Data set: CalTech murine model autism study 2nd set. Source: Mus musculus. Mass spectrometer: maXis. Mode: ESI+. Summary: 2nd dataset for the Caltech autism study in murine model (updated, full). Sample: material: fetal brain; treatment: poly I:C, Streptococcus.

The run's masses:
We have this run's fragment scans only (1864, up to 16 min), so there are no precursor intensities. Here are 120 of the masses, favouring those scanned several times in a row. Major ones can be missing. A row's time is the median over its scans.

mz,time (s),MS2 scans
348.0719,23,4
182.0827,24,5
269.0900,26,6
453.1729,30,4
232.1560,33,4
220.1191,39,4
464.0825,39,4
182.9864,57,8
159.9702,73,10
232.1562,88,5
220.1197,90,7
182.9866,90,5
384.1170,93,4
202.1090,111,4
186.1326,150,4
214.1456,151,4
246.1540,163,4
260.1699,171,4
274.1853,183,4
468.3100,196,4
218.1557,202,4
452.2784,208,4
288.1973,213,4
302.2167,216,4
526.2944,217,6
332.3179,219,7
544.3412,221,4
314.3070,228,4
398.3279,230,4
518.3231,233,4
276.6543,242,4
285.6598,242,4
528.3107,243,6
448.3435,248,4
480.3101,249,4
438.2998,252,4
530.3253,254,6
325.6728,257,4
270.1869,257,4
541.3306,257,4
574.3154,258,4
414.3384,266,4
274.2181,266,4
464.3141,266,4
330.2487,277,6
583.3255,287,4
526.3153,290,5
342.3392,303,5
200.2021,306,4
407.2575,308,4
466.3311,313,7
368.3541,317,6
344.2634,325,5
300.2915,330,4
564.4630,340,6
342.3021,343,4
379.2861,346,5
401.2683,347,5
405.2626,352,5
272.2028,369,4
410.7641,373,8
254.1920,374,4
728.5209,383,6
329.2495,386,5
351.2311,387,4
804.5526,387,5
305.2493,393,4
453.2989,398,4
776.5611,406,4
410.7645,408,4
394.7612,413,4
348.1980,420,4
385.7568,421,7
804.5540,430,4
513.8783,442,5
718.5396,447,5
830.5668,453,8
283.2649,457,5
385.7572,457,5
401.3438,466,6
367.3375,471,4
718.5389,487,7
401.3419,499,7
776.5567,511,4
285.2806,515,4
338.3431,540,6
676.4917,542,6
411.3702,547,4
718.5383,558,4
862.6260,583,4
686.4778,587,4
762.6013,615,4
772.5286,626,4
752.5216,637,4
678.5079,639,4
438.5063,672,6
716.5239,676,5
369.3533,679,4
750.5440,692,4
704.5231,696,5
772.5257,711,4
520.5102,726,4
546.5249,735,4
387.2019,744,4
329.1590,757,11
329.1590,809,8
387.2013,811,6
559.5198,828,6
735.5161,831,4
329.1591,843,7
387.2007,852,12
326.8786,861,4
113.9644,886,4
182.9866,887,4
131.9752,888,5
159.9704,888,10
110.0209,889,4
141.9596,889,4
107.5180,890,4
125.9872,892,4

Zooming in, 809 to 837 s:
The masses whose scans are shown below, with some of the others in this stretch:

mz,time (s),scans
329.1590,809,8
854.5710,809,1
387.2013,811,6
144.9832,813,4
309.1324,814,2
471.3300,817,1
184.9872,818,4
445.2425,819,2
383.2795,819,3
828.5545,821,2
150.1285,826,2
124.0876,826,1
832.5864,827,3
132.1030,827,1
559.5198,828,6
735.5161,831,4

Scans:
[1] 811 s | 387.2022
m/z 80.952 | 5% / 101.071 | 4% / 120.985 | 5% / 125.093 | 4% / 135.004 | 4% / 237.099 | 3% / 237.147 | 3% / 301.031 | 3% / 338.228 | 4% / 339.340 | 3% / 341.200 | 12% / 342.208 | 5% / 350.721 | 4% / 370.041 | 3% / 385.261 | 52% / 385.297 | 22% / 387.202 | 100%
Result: Mass differences fit CH2O2 to 341.200. By mass alone: 101.071 C4H9N2O+.

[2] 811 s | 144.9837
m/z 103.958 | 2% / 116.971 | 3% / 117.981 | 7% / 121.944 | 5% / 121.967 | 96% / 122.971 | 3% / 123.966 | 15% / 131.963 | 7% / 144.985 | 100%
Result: Reads as inorganic or metal-containing ion. (p = 0.80)

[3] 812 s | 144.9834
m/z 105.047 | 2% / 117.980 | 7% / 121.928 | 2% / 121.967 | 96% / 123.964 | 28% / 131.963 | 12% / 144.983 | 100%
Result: Reads as inorganic or metal-containing ion. (p = 0.80)

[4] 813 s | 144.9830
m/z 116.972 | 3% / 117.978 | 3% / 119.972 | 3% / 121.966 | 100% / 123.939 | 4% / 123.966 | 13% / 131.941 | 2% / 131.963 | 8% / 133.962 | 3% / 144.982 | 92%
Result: Reads as inorganic or metal-containing ion. (p = 0.80)

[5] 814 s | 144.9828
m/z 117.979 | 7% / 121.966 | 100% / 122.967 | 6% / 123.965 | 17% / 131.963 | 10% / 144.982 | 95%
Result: Reads as inorganic or metal-containing ion. (p = 0.80)

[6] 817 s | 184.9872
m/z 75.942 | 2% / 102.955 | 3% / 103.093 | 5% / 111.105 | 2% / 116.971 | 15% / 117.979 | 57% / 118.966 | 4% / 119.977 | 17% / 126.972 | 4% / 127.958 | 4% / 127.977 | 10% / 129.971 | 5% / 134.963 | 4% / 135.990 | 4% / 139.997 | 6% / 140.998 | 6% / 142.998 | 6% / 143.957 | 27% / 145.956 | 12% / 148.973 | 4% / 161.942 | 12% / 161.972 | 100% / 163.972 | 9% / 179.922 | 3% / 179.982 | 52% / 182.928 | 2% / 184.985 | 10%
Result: Reads as inorganic or metal-containing ion. (p = 0.80)

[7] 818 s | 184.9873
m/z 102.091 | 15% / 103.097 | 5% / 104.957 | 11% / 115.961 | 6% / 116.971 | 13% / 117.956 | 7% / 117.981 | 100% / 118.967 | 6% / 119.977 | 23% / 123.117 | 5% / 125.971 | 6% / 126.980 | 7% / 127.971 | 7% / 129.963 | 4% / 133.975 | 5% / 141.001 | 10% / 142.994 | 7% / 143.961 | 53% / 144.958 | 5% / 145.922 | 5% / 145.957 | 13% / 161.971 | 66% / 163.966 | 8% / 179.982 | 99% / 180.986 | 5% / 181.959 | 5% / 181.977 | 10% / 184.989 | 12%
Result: Reads as inorganic or metal-containing ion. (p = 0.80)

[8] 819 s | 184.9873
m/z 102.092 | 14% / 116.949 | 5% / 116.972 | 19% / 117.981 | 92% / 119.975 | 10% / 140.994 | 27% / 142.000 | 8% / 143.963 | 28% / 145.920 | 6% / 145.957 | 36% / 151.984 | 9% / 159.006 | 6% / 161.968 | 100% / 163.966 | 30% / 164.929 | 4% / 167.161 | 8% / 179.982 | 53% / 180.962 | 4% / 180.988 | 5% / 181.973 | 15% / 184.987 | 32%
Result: Reads as inorganic or metal-containing ion. (p = 0.80)

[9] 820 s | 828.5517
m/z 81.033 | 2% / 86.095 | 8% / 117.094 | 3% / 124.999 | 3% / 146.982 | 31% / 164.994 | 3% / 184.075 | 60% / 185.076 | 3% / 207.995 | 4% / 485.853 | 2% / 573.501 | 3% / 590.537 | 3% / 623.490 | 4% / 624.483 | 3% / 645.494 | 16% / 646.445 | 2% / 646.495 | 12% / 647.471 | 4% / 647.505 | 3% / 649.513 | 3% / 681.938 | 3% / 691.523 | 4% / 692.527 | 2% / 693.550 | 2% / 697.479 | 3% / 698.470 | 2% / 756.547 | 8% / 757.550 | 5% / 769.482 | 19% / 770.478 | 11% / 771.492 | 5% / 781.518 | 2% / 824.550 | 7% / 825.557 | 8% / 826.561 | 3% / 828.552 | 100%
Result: Best ion formula, uncertain: C48H79NO8P+. (p = 0.58).
Assigned peaks:
m/z 81.033 C5H5O+
m/z 164.994 C4H6O5P+
m/z 646.495 C39H69NO4P+ loss of C9H10O4
m/z 693.550 C45H73O5+ loss of C3H6NO3P
m/z 769.482 C45H70O8P+ loss of C3H9N
m/z 770.478 C44H69NO8P+ loss of C4H10
m/z 781.518 C47H74O7P+ loss of CH5NO
m/z 828.552 precursor

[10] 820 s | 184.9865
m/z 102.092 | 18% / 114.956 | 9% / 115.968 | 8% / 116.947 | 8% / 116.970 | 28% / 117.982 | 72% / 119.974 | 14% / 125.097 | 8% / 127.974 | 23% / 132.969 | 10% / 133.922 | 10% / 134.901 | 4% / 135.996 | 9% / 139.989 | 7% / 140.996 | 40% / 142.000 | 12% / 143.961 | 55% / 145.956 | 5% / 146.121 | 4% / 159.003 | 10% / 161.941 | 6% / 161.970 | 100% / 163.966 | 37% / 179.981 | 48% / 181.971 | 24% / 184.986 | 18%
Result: Reads as inorganic or metal-containing ion. (p = 0.80)

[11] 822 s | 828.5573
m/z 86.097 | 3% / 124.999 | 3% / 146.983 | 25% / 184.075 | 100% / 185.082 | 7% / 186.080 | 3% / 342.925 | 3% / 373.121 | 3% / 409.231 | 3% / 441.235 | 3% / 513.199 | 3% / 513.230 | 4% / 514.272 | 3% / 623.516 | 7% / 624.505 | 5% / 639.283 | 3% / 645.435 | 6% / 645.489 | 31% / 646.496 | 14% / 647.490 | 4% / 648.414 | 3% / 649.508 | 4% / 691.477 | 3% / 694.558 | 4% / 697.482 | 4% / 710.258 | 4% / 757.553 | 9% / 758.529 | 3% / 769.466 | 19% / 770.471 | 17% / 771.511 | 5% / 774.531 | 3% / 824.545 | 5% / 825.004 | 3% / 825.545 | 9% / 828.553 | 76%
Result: C48H79NO8P+; most likely C48H78NO8P as [M+H]+. No structure assigned. (p = 0.86). Likely class: Glycerophospholipids.
Assigned peaks:
m/z 184.075 C5H15NO4P+
m/z 185.082 C9H13O4+
m/z 646.496 C39H69NO4P+ loss of C9H10O4
m/z 828.553 precursor

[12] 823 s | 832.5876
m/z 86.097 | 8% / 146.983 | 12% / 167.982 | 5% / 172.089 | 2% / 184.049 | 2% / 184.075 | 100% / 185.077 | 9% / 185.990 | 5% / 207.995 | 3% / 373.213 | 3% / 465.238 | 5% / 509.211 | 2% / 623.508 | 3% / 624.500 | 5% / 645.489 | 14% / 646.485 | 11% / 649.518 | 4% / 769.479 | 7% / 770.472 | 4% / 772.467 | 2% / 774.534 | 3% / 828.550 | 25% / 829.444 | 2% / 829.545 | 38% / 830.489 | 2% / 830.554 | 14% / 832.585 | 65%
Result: Likely the lipid PC 40:7 (C48H82NO8P, [M+H]+). (p = 0.85).
Assigned peaks:
m/z 86.097 C5H12N+
m/z 645.489 C36H70O7P+ loss of C12H13NO
m/z 646.485 C35H69NO7P+ loss of C13H14O
m/z 832.585 precursor

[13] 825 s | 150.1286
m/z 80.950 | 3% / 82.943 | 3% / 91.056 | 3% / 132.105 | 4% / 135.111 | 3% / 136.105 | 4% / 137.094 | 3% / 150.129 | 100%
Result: Best ion formula, uncertain: C10H16N+.

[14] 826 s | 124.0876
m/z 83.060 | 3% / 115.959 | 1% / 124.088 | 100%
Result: Composition C6H10N3+; not identified further. A better scan would help confirm this. (p = 0.96).
Assigned peaks:
m/z 83.060 C4H7N2+ loss of C2H3N
m/z 124.088 precursor

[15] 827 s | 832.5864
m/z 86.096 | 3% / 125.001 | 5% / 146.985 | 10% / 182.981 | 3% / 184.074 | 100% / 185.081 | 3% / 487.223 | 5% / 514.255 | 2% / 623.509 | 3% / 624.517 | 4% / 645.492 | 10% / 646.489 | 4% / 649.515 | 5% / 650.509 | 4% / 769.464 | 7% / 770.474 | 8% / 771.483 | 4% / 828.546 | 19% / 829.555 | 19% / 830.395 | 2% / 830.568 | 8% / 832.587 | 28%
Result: C48H83NO8P+; most likely C48H82NO8P as [M+H]+. No structure assigned. (p = 0.94). Likely class: Glycerophospholipids.
Assigned peaks:
m/z 125.001 C2H6O4P+
m/z 146.985 C4H4O4P+
m/z 184.074 C5H15NO4P+
m/z 624.517 C37H71NO4P+
m/z 645.492 C36H70O7P+ loss of C12H13NO
m/z 646.489 C35H69NO7P+ loss of C13H14O
m/z 832.587 precursor

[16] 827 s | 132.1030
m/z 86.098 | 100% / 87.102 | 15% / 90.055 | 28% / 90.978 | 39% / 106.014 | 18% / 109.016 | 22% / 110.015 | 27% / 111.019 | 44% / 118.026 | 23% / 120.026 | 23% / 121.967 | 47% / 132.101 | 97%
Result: Composition C6H14NO2+; not identified further. A better scan would help confirm this.

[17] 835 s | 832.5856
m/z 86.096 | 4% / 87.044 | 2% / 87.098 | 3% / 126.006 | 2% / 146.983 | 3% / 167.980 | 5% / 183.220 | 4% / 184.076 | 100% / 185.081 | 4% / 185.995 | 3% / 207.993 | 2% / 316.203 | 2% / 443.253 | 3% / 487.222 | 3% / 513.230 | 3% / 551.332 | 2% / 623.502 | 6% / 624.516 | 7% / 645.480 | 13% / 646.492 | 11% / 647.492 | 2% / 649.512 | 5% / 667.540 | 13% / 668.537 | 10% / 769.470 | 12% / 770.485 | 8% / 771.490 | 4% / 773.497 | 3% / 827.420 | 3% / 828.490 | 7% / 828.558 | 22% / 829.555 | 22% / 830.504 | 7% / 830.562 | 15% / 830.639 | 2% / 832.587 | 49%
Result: C48H83NO8P+; most likely C48H82NO8P as [M+H]+. No structure assigned. (p = 0.90). Likely class: Glycerophospholipids.
Assigned peaks:
m/z 624.516 C37H71NO4P+
m/z 646.492 C35H69NO7P+ loss of C13H14O
m/z 832.587 precursor

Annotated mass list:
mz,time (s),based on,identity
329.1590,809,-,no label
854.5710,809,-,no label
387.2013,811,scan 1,no label
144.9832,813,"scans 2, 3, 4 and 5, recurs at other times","probably an inorganic or metal-containing ion (perhaps background, or a peak's tail)"
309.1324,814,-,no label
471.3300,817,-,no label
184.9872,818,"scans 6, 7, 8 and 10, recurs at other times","probably an inorganic or metal-containing ion (perhaps background, or a peak's tail)"
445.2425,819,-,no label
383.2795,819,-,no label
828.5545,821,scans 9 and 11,probably C48H78NO8P [M+H]+
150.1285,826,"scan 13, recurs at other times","tentatively C10H16N+ (perhaps background, or a peak's tail)"
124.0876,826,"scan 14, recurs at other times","probably C6H10N3+ (perhaps background, or a peak's tail)"
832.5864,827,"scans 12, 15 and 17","likely PC 40:7, C48H82NO8P [M+H]+"
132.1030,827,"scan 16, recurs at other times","probably C6H14NO2+ (perhaps background, or a peak's tail)"
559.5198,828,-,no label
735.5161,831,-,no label